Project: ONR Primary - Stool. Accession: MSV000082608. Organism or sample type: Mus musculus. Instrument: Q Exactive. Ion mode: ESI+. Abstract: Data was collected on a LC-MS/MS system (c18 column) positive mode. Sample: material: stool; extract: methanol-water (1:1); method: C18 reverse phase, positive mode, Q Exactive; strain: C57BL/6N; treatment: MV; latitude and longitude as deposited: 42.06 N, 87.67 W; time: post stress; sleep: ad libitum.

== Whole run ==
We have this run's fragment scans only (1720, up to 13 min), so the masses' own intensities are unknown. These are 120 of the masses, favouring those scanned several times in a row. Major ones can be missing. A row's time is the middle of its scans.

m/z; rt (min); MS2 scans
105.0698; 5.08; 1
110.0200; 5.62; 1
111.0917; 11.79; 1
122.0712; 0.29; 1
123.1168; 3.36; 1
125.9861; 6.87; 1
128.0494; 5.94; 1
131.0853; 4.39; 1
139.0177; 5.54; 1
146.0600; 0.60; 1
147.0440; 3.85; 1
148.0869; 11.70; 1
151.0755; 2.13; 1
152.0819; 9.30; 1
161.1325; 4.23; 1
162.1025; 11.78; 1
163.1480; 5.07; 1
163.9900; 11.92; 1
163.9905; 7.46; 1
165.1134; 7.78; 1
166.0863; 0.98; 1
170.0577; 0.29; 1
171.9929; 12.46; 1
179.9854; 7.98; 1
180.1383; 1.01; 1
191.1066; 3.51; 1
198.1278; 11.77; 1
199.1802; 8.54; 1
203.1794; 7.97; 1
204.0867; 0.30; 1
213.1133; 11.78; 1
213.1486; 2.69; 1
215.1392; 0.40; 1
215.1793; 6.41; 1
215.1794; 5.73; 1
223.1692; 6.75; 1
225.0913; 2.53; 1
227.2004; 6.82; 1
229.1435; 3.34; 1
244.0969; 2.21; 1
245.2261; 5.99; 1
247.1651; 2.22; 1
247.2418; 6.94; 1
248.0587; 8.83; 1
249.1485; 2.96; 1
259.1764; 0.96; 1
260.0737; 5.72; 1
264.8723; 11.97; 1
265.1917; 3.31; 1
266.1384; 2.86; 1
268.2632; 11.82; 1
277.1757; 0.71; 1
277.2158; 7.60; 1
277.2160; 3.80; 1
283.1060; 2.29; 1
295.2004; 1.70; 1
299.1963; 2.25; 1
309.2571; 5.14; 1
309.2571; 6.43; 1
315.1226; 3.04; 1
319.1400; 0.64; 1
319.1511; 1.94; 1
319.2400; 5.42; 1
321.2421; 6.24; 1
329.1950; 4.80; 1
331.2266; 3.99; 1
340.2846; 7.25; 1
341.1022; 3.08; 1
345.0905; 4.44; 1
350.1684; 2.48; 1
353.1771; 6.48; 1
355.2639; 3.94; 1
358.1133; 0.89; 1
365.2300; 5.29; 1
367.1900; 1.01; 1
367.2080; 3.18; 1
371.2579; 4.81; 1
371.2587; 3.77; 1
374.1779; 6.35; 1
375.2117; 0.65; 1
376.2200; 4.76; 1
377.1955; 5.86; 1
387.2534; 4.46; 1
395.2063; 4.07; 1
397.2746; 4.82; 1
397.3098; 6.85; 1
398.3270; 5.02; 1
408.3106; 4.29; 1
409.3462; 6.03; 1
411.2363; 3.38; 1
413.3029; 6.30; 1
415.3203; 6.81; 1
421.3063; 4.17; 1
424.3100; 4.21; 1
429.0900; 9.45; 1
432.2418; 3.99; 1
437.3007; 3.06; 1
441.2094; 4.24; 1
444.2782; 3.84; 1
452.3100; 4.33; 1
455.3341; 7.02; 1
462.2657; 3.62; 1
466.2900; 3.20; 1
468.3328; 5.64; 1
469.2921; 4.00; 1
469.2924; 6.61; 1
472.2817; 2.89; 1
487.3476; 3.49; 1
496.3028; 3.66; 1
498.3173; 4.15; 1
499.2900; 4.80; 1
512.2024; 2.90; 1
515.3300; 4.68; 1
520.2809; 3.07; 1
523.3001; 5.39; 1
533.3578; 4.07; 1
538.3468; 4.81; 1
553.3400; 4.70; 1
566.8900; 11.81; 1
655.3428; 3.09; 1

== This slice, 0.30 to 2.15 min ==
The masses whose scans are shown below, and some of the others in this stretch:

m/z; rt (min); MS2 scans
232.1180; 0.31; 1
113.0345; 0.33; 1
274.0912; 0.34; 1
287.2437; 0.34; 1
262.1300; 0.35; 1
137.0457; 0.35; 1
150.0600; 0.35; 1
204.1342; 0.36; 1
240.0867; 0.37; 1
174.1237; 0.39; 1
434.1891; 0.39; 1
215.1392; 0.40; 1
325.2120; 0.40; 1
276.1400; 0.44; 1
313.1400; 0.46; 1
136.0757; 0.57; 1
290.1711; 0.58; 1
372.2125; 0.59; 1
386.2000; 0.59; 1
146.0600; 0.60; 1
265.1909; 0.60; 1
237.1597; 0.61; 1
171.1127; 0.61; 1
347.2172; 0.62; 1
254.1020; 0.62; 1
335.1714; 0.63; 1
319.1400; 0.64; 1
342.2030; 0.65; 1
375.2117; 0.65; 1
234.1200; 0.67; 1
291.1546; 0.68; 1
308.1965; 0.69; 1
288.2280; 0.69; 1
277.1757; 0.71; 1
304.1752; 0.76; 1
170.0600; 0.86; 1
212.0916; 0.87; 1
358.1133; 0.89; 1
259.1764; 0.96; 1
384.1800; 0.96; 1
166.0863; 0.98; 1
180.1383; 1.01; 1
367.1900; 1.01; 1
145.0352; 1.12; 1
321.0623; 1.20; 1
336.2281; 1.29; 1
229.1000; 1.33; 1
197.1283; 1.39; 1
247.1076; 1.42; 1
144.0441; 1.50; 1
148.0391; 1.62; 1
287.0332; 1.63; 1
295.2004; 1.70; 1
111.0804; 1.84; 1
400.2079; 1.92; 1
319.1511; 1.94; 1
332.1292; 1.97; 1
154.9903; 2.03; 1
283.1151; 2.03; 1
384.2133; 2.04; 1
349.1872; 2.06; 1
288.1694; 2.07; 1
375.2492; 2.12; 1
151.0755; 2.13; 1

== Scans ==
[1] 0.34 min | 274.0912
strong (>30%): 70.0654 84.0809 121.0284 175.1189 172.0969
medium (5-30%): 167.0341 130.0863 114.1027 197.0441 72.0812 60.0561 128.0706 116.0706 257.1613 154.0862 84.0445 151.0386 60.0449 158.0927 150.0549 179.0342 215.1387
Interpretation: Tentatively N-acetylneuraminate, CC(=O)NC1C(O)CC(O)(C(=O)O)OC1C(O)C(O)CO or a related isomer (C11H19NO9, [M+H-2H2O]+). Estimated probability 0.61.
Structure candidates, most likely first:
  N-acetylneuraminate, CC(=O)NC1C(O)CC(O)(C(=O)O)OC1C(O)C(O)CO as [M+H-2H2O]+ 0.47
  5-N-Acetyl-2-deoxy-2,3-didehydro-neuraminic acid, CC(=O)NC1C(O)C=C(C(=O)O)OC1C(O)C(O)CO as [M+H-H2O]+ 0.21
  N-acetyl-2,7-anhydro-alpha-neuraminic acid, CC(=O)NC1C(O)CC2(C(=O)O)OC(C(O)CO)C1O2 as [M+H-H2O]+ 0.04
  Aceneuramic acid, CC(=O)NC(C(O)CC(=O)C(=O)O)C(O)C(O)C(O)CO as [M+H-2H2O]+ 0.04
  CC(=O)NC1C2CC(O)(OC1C(O)C(O)CO)C(=O)O2 as [M+H-H2O]+ 0.03
  something else 0.21
Peak formulas, by exact mass:
  197.0441 = C9H9O5+ (C2H7NO2 lost)
  179.0342 = C9H7O4+
  172.0969 = C8H14NO3+
  167.0341 = C8H7O4+
  154.0862 = C8H12NO2+
  151.0386 = C8H7O3+
  150.0549 = C8H8NO2+
  130.0863 = C6H12NO2+
  128.0706 = C6H10NO2+
  121.0284 = C7H5O2+
  116.0706 = C5H10NO2+
  84.0809 = C5H10N+
  84.0445 = C4H6NO+
  72.0812 = C4H10N+
  70.0654 = C4H8N+
  60.0449 = C2H6NO+

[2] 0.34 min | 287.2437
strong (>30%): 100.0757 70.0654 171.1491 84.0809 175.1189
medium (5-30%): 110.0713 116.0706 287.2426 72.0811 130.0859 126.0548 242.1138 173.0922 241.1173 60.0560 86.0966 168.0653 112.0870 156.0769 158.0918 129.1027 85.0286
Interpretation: [M+H]+ of C14H30N4O2; best candidate, uncertain: N1,N12-Diacetylspermine, CC(=O)NCCCNCCCCNCCCNC(C)=O. Estimated probability 0.55.
Structure candidates for C14H30N4O2 [M+H]+, most likely first:
  N1,N12-Diacetylspermine, CC(=O)NCCCNCCCCNCCCNC(C)=O 0.55
  something else 0.45
Peak formulas, by exact mass:
  287.2426 = precursor
  175.1189 = C6H15N4O2+
  171.1491 = C9H19N2O+
  158.0918 = C6H12N3O2+
  156.0769 = C6H10N3O2+
  130.0859 = C6H12NO2+
  129.1027 = C6H13N2O+
  126.0548 = C6H8NO2+
  116.0706 = C5H10NO2+
  112.0870 = C5H10N3+
  110.0713 = C5H8N3+
  100.0757 = C5H10NO+
  86.0966 = C5H12N+
  85.0286 = C4H5O2+
  84.0809 = C5H10N+
  72.0811 = C4H10N+
  70.0654 = C4H8N+

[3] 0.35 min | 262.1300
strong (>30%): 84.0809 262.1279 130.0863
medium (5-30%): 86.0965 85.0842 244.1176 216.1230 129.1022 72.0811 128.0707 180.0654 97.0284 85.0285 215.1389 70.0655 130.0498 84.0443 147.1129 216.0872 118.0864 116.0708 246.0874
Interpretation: Best ion formula, uncertain: C11H20NO6+. Estimated probability 0.71.
Peak formulas, by exact mass:
  262.1279 = precursor
  244.1176 = C11H18NO5+ (H2O lost)
  216.1230 = C10H18NO4+ (CH2O2 lost)
  216.0872 = C9H14NO5+ (C2H6O lost)
  180.0654 = C9H10NO3+
  130.0863 = C6H12NO2+
  130.0498 = C5H8NO3+
  128.0707 = C6H10NO2+
  118.0864 = C5H12NO2+
  116.0708 = C5H10NO2+
  97.0284 = C5H5O2+
  86.0965 = C5H12N+
  85.0285 = C4H5O2+
  84.0809 = C5H10N+
  84.0443 = C4H6NO+
  72.0811 = C4H10N+
  70.0655 = C4H8N+

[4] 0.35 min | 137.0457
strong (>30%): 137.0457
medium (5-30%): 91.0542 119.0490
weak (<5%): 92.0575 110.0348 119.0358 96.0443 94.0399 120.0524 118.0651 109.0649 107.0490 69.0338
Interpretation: Composition C5H5N4O+; not identified further.

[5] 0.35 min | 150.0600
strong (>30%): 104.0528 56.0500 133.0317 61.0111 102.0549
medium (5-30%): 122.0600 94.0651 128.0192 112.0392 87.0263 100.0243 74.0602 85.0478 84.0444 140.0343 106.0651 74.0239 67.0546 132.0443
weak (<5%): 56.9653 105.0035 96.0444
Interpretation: Small ions: 102.0549 C4H8NO2+, 74.0602 C3H8NO+, 74.0239 C2H4NO2+, 56.0500 C3H6N+.

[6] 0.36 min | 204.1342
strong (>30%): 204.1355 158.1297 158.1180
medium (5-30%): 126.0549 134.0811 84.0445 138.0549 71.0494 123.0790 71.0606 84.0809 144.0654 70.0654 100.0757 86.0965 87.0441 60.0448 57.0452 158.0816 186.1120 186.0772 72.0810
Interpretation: Likely formula C8H17N3O3 ([M+H]+, ion C8H18N3O3+). Estimated probability 0.86.
Structure candidates for C8H17N3O3 [M+H]+, most likely first:
  CN=C(NC)NCCCC(O)C(=O)O (in silico) 0.15
  something else 0.85
Peak formulas, by exact mass:
  204.1355 = precursor
  158.1297 = C7H16N3O+ (CH2O2 lost)
  158.0816 = C7H12NO3+ (CH6N2 lost)
  144.0654 = C6H10NO3+ (C2H8N2 lost)
  134.0811 = C5H12NO3+ (C3H6N2 lost)
  126.0549 = C6H8NO2+
  123.0790 = C6H9N3+•
  100.0757 = C5H10NO+
  87.0441 = C4H7O2+
  86.0965 = C5H12N+
  84.0809 = C5H10N+
  84.0445 = C4H6NO+
  72.0810 = C4H10N+
  71.0606 = C3H7N2+
  71.0494 = C4H7O+
  70.0654 = C4H8N+
  60.0448 = C2H6NO+
  57.0452 = C2H5N2+

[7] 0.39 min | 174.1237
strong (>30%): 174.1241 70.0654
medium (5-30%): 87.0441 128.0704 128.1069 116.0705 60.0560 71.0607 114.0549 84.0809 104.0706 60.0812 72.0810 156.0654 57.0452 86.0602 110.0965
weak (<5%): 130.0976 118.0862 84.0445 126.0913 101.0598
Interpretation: Likely formula C7H15N3O2 ([M+H]+, ion C7H16N3O2+). Estimated probability 0.89. Class: Carboxylic acids and derivatives.
Structure candidates for C7H15N3O2 [M+H]+, most likely first:
  CN=C(NC)NCCCC(=O)O (in silico) 0.21
  something else 0.79
Peak formulas, by exact mass:
  174.1241 = precursor
  130.0976 = C5H12N3O+ (C2H4O lost)
  128.0704 = C6H10NO2+ (CH6N2 lost)
  118.0862 = C5H12NO2+ (C2H4N2 lost)
  116.0705 = C5H10NO2+ (C2H6N2 lost)
  114.0549 = C5H8NO2+ (C2H8N2 lost)
  104.0706 = C4H10NO2+ (C3H6N2 lost)
  101.0598 = C5H9O2+ (C2H7N3 lost)
  87.0441 = C4H7O2+ (C3H9N3 lost)
  86.0602 = C4H8NO+ (C3H8N2O lost)
  84.0809 = C5H10N+ (C2H6N2O2 lost)
  84.0445 = C4H6NO+ (C3H10N2O lost)
  72.0810 = C4H10N+
  71.0607 = C3H7N2+
  70.0654 = C4H8N+
  60.0812 = C3H10N+
  57.0452 = C2H5N2+

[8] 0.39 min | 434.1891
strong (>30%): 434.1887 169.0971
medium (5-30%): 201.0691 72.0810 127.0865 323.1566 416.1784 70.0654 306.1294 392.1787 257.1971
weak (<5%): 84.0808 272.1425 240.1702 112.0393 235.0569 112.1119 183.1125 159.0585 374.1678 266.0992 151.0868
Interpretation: Likely formula C17H31N5O4S2 ([M+H]+, ion C17H32N5O4S2+). Estimated probability 0.87. Class: Carboxylic acids and derivatives.
Peak formulas, by exact mass:
  434.1887 = precursor
  416.1784 = C17H30N5O3S2+ (H2O lost)
  392.1787 = C15H30N5O3S2+ (C2H2O lost)
  374.1678 = C15H28N5O2S2+ (C2H4O2 lost)
  323.1566 = C12H27N4O2S2+
  306.1294 = C12H24N3O2S2+
  272.1425 = C12H22N3O2S+
  266.0992 = C9H20N3O2S2+
  257.1971 = C12H25N4O2+
  240.1702 = C12H22N3O2+
  183.1125 = C9H15N2O2+
  169.0971 = C8H13N2O2+
  159.0585 = C6H11N2OS+
  151.0868 = C8H11N2O+
  127.0865 = C6H11N2O+
  112.1119 = C7H14N+
  112.0393 = C5H6NO2+
  84.0808 = C5H10N+
  72.0810 = C4H10N+
  70.0654 = C4H8N+

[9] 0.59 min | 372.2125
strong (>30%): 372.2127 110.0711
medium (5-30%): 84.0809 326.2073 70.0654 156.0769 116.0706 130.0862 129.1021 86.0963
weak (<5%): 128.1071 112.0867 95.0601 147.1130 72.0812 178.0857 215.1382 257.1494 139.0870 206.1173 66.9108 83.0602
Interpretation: Composition C17H30N3O6+; not identified further. Estimated probability 0.95. Class: Carboxylic acids and derivatives.
Peak formulas, by exact mass:
  372.2127 = precursor
  326.2073 = C16H28N3O4+ (CH2O2 lost)
  257.1494 = C12H21N2O4+
  215.1382 = C10H19N2O3+
  206.1173 = C12H16NO2+
  178.0857 = C10H12NO2+
  156.0769 = C6H10N3O2+
  147.1130 = C6H15N2O2+
  139.0870 = C7H11N2O+
  130.0862 = C6H12NO2+
  129.1021 = C6H13N2O+
  128.1071 = C7H14NO+
  116.0706 = C5H10NO2+
  112.0867 = C5H10N3+
  110.0711 = C5H8N3+
  95.0601 = C5H7N2+
  86.0963 = C5H12N+
  84.0809 = C5H10N+
  83.0602 = C4H7N2+
  72.0812 = C4H10N+
  70.0654 = C4H8N+

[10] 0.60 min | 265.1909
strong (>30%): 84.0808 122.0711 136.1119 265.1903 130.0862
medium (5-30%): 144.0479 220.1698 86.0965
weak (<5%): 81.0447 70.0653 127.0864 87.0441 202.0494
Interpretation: Composition C15H25N2O2+; not identified further. Estimated probability 0.99. Class: Carboxylic acids and derivatives.
Peak formulas, by exact mass:
  265.1903 = precursor
  220.1698 = C14H22NO+ (CH3NO lost)
  136.1119 = C9H14N+
  130.0862 = C6H12NO2+
  86.0965 = C5H12N+
  84.0808 = C5H10N+
  81.0447 = C4H5N2+

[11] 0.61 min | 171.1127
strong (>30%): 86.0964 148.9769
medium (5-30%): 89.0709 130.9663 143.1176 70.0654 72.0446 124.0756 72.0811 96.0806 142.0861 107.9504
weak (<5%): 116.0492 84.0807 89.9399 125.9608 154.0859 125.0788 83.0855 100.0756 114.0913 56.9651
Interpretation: Composition C8H15N2O2+; not identified further. Estimated probability 1.00.
Peak formulas, by exact mass:
  143.1176 = C7H15N2O+ (CO lost)
  142.0861 = C7H12NO2+ (CH3N lost)
  124.0756 = C7H10NO+ (CH5NO lost)
  96.0806 = C6H10N+ (C2H5NO2 lost)
  89.0709 = C3H9N2O+ (C5H6O lost)
  86.0964 = C5H12N+ (C3H3NO2 lost)
  84.0807 = C5H10N+ (C3H5NO2 lost)
  72.0811 = C4H10N+ (C4H5NO2 lost)
  72.0446 = C3H6NO+ (C5H9NO lost)
  70.0654 = C4H8N+

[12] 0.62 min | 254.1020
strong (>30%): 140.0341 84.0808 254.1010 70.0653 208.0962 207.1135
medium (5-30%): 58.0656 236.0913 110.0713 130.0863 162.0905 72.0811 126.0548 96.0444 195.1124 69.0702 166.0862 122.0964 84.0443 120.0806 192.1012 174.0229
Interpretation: Likely formula C12H15NO5 ([M+H]+, ion C12H16NO5+). Estimated probability 0.82.
Structure candidates for C12H15NO5 [M+H]+, most likely first:
  3-methyl-2-[(6-oxopyran-3-carbonyl)amino]pentanoic acid, CCC(C)C(NC(=O)c1ccc(=O)oc1)C(=O)O 0.09
  CCC(C)C(C(=O)O)n1cc(C(=O)O)ccc1=O 0.08
  something else 0.83
Peak formulas, by exact mass:
  254.1010 = precursor
  236.0913 = C12H14NO4+ (H2O lost)
  208.0962 = C11H14NO3+ (CH2O2 lost)
  192.1012 = C11H14NO2+ (CH2O3 lost)
  166.0862 = C9H12NO2+ (C3H4O3 lost)
  162.0905 = C10H12NO+ (C2H4O4 lost)
  140.0341 = C6H6NO3+
  130.0863 = C6H12NO2+
  126.0548 = C6H8NO2+
  122.0964 = C8H12N+
  120.0806 = C8H10N+
  96.0444 = C5H6NO+
  84.0808 = C5H10N+
  84.0443 = C4H6NO+
  72.0811 = C4H10N+
  70.0653 = C4H8N+
  69.0702 = C5H9+
  58.0656 = C3H8N+

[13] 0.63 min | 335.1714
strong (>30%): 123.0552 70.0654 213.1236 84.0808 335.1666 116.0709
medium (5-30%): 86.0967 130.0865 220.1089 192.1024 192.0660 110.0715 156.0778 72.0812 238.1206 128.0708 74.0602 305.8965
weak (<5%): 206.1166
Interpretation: Likely formula C16H22N4O4 ([M+H]+, ion C16H23N4O4+). Estimated probability 0.94.
Structure candidates for C16H22N4O4 [M+H]+, most likely first:
  O=C(O)C1CCCN1C(=O)C1CCCN1C(=O)CCc1cnc[nH]1 (in silico) 0.22
  something else 0.78
Peak formulas, by exact mass:
  220.1089 = C11H14N3O2+
  213.1236 = C10H17N2O3+
  206.1166 = C12H16NO2+
  192.1024 = C11H14NO2+
  192.0660 = C10H10NO3+
  130.0865 = C6H12NO2+
  128.0708 = C6H10NO2+
  123.0552 = C6H7N2O+
  116.0709 = C5H10NO2+
  110.0715 = C5H8N3+
  86.0967 = C5H12N+
  84.0808 = C5H10N+
  74.0602 = C3H8NO+
  72.0812 = C4H10N+
  70.0654 = C4H8N+

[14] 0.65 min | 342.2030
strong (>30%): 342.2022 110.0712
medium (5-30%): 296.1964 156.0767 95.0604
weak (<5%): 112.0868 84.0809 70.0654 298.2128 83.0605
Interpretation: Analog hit: a known compound | CCCCCCCCC(=O)NC(Cc1c[nH]cn1)C(=O)O | [M+H]+ | delta +46.0055 | +CH2O2. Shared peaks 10, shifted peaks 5. Ion C16H28N3O5+, neutral C16H27N3O5. The formula is firmer than the structure.
Peak formulas, by exact mass:
  342.2022 = precursor
  298.2128 = C15H28N3O3+ (CO2 lost)
  296.1964 = C15H26N3O3+ (CH2O2 lost)
  156.0767 = C6H10N3O2+
  112.0868 = C5H10N3+
  110.0712 = C5H8N3+
  95.0604 = C5H7N2+
  84.0809 = C5H10N+
  83.0605 = C4H7N2+
  70.0654 = C4H8N+

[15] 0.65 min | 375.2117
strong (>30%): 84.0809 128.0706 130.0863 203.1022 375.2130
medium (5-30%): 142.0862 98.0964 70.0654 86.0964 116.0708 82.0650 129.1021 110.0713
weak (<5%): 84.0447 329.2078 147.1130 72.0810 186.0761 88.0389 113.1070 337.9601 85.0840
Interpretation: Formula C17H30N2O7 ([M+H]+), rings plus double bonds: 4. No structure assigned.
Peak formulas, by exact mass:
  375.2130 = precursor
  203.1022 = C8H15N2O4+
  142.0862 = C7H12NO2+
  130.0863 = C6H12NO2+
  129.1021 = C6H13N2O+
  128.0706 = C6H10NO2+
  116.0708 = C5H10NO2+
  98.0964 = C6H12N+
  86.0964 = C5H12N+
  84.0809 = C5H10N+
  84.0447 = C4H6NO+
  82.0650 = C5H8N+
  70.0654 = C4H8N+

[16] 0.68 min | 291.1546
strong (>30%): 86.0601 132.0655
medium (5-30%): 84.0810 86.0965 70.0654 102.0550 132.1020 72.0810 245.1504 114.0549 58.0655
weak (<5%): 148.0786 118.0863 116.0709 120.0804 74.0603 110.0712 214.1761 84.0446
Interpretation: Likely formula C12H22N2O6 ([M+H]+, ion C12H23N2O6+). Estimated probability 0.97. Class: Carboxylic acids and derivatives.
Structure candidates for C12H22N2O6 [M+H]+, most likely first:
  CCC(C)C(NC(=O)CNC(C(=O)O)C(C)O)C(=O)O (in silico) 0.07
  CC(C)CC(NC(=O)CNC(C(=O)O)C(C)O)C(=O)O (in silico) 0.06
  something else 0.87
Peak formulas, by exact mass:
  245.1504 = C11H21N2O4+ (CH2O2 lost)
  132.1020 = C6H14NO2+
  132.0655 = C5H10NO3+
  118.0863 = C5H12NO2+
  114.0549 = C5H8NO2+
  102.0550 = C4H8NO2+
  86.0965 = C5H12N+
  86.0601 = C4H8NO+
  84.0810 = C5H10N+
  72.0810 = C4H10N+
  70.0654 = C4H8N+
  58.0655 = C3H8N+

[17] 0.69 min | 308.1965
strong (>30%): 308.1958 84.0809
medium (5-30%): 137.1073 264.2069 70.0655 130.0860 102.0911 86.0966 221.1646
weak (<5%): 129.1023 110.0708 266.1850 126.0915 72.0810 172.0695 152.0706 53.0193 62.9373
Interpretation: Best ion formula, uncertain: C16H26N3O3+. Estimated probability 0.66.
Peak formulas, by exact mass:
  308.1958 = precursor
  266.1850 = C14H24N3O2+ (C2H2O lost)
  264.2069 = C15H26N3O+ (CO2 lost)
  221.1646 = C13H21N2O+ (C3H5NO2 lost)
  152.0706 = C8H10NO2+
  137.1073 = C8H13N2+
  130.0860 = C6H12NO2+
  129.1023 = C6H13N2O+
  126.0915 = C7H12NO+
  110.0708 = C5H8N3+
  102.0911 = C5H12NO+
  86.0966 = C5H12N+
  84.0809 = C5H10N+
  72.0810 = C4H10N+
  70.0655 = C4H8N+

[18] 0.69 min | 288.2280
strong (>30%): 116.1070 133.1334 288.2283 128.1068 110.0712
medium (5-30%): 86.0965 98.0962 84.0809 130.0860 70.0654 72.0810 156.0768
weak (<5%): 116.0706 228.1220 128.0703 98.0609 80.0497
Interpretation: Composition C14H30N3O3+; not identified further. Estimated probability 0.91. Class: Carboxylic acids and derivatives.
Peak formulas, by exact mass:
  288.2283 = precursor
  156.0768 = C6H10N3O2+
  133.1334 = C6H17N2O+
  130.0860 = C6H12NO2+
  128.1068 = C7H14NO+
  116.1070 = C6H14NO+
  116.0706 = C5H10NO2+
  110.0712 = C5H8N3+
  98.0962 = C6H12N+
  86.0965 = C5H12N+
  84.0809 = C5H10N+
  72.0810 = C4H10N+
  70.0654 = C4H8N+

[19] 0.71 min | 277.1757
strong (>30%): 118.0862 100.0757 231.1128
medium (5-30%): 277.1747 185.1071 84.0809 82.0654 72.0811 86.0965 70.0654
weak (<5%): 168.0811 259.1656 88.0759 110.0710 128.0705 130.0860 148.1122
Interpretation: Likely formula C12H24N2O5 ([M+H]+, ion C12H25N2O5+). Estimated probability 0.97. Class: Carboxylic acids and derivatives.
Structure candidates for C12H24N2O5 [M+H]+, most likely first:
  CC(C)CC(NC(=O)CN(CCO)CCO)C(=O)O (in silico) 0.07
  CCC(C)C(NC(=O)CN(CCO)CCO)C(=O)O (in silico) 0.03
  something else 0.90
Peak formulas, by exact mass:
  277.1747 = precursor
  118.0862 = C5H12NO2+
  100.0757 = C5H10NO+
  86.0965 = C5H12N+
  84.0809 = C5H10N+
  82.0654 = C5H8N+
  72.0811 = C4H10N+
  70.0654 = C4H8N+

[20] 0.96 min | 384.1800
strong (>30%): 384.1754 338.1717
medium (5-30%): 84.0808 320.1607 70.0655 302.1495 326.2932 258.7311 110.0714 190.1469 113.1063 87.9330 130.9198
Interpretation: Small ions: 84.0808 C5H10N+, 70.0655 C4H8N+.

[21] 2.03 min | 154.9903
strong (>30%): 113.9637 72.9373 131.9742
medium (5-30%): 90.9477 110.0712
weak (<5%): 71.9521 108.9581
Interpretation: Reads as inorganic or metal-containing ion. Estimated probability 0.80.

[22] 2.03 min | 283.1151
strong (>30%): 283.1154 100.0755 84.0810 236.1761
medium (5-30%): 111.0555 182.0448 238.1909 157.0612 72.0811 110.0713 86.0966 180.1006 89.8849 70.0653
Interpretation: Small ions: 111.0555 C5H7N2O+, 110.0713 C5H8N3+, 86.0966 C5H12N+, 84.0810 C5H10N+, 72.0811 C4H10N+, 70.0653 C4H8N+.

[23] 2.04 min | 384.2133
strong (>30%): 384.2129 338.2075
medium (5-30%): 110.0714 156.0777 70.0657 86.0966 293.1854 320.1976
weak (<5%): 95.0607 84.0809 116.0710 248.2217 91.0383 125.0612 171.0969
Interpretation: Likely formula C18H29N3O6 ([M+H]+, ion C18H30N3O6+). Estimated probability 0.77.
Structure candidates for C18H29N3O6 [M+H]+, most likely first:
  O=C(O)CCCCCCCCCC(O)C(=O)NC(Cc1cnc[nH]1)C(=O)O (in silico) 0.12
  O=C(CCCCCCCC(=O)OCCCO)NC(Cc1c[nH]cn1)C(=O)O (in silico) 0.03
  something else 0.85
Peak formulas, by exact mass:
  384.2129 = precursor
  338.2075 = C17H28N3O4+ (CH2O2 lost)
  320.1976 = C17H26N3O3+ (CH2O2 + H2O lost)
  293.1854 = C16H25N2O3+ (C2H5NO3 lost)
  156.0777 = C6H10N3O2+
  116.0710 = C5H10NO2+
  110.0714 = C5H8N3+
  95.0607 = C5H7N2+
  91.0383 = C3H7O3+
  86.0966 = C5H12N+
  84.0809 = C5H10N+
  70.0657 = C4H8N+

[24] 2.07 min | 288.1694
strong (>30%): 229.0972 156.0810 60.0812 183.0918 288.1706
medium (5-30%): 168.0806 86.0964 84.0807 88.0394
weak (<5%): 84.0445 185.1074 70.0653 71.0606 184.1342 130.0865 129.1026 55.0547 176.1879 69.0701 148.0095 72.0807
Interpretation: Best ion formula, uncertain: C16H22N3O2+. Estimated probability 0.59.
Structure candidates for C16H22N3O2 [M]+, most likely first:
  C[N+](C)(C)CC1NC(C(=O)O)Cc2c1[nH]c1ccccc21 (in silico) 0.20
  something else 0.80
Peak formulas, by exact mass:
  288.1706 = precursor
  229.0972 = C13H13N2O2+ (C3H9N lost)
  185.1074 = C12H13N2+
  183.0918 = C12H11N2+
  168.0806 = C12H10N+
  156.0810 = C11H10N+
  88.0394 = C3H6NO2+
  86.0964 = C5H12N+
  84.0807 = C5H10N+
  84.0445 = C4H6NO+
  71.0606 = C3H7N2+
  70.0653 = C4H8N+
  60.0812 = C3H10N+

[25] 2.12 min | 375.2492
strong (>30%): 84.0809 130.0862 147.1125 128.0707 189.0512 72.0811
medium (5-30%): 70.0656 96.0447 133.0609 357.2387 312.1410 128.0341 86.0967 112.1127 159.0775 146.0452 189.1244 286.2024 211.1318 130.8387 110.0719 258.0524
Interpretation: Likely formula C18H34N2O6 ([M+H]+, ion C18H35N2O6+). Estimated probability 0.80. Class: Carboxylic acids and derivatives.
Structure candidates for C18H34N2O6 [M+H]+, most likely first:
  NCCCCC(NC(=O)CCCCCCCC(=O)OCCCO)C(=O)O (in silico) 0.11
  something else 0.89
Peak formulas, by exact mass:
  357.2387 = C18H33N2O5+ (H2O lost)
  286.2024 = C15H28NO4+ (C3H7NO2 lost)
  211.1318 = C12H19O3+
  189.1244 = C8H17N2O3+
  189.0512 = C6H9N2O5+
  147.1125 = C6H15N2O2+
  146.0452 = C5H8NO4+
  133.0609 = C4H9N2O3+
  130.0862 = C6H12NO2+
  128.0707 = C6H10NO2+
  128.0341 = C5H6NO3+
  112.1127 = C7H14N+
  96.0447 = C5H6NO+
  86.0967 = C5H12N+
  84.0809 = C5H10N+
  72.0811 = C4H10N+
  70.0656 = C4H8N+

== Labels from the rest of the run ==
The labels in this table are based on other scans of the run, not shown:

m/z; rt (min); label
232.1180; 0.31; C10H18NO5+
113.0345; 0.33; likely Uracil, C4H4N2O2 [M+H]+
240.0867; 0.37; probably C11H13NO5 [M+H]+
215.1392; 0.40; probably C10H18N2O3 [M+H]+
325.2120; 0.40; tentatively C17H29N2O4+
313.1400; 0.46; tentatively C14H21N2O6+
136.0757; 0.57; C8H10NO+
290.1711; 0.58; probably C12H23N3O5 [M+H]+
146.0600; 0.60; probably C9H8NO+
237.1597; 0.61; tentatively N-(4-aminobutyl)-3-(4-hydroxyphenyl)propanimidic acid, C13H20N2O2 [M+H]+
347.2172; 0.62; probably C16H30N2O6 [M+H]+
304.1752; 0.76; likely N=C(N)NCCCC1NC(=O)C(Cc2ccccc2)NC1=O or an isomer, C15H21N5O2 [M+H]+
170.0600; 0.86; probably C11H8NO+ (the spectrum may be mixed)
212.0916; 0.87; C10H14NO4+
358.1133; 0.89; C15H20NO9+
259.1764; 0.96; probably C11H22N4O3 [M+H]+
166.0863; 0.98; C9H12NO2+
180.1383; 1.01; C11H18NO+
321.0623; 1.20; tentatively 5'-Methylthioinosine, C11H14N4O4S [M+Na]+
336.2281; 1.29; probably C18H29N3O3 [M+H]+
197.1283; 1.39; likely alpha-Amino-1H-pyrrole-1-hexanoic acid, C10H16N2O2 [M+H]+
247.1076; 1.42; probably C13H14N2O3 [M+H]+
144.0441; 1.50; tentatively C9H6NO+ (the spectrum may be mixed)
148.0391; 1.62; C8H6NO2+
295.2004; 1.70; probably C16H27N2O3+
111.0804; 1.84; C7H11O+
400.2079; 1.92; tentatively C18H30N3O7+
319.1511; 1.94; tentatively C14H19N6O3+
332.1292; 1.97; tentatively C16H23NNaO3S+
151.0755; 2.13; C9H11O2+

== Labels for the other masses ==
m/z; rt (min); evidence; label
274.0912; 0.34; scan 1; tentatively N-acetylneuraminate or an isomer, C11H19NO9 [M+H-2H2O]+
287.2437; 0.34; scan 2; tentatively N1,N12-Diacetylspermine, C14H30N4O2 [M+H]+
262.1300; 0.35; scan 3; tentatively C11H20NO6+
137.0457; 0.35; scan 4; probably C5H5N4O+
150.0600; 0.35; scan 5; unknown
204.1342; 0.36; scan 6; probably C8H17N3O3 [M+H]+
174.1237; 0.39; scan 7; probably C7H15N3O2 [M+H]+
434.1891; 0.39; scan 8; probably C17H31N5O4S2 [M+H]+
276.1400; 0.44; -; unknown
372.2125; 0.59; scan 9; C17H30N3O6+
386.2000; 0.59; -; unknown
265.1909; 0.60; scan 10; C15H25N2O2+
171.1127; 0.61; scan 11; C8H15N2O2+
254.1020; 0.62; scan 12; probably C12H15NO5 [M+H]+
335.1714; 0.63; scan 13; probably C16H22N4O4 [M+H]+
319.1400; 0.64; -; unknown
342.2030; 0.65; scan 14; probably C16H27N3O5 [M+H]+
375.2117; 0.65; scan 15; probably C17H30N2O7 [M+H]+
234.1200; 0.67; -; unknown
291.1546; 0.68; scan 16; probably C12H22N2O6 [M+H]+
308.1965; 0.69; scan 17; tentatively C16H26N3O3+
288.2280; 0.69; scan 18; C14H30N3O3+
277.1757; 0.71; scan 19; probably C12H24N2O5 [M+H]+
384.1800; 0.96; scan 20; unknown
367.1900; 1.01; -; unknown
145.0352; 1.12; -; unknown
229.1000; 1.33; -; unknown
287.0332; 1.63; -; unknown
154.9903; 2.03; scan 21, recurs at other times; probably an inorganic or metal-containing ion (perhaps background, or a peak's tail)
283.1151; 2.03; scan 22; unknown
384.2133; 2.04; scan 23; probably C18H29N3O6 [M+H]+
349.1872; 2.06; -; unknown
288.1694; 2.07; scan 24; tentatively C16H22N3O2+
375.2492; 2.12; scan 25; probably C18H34N2O6 [M+H]+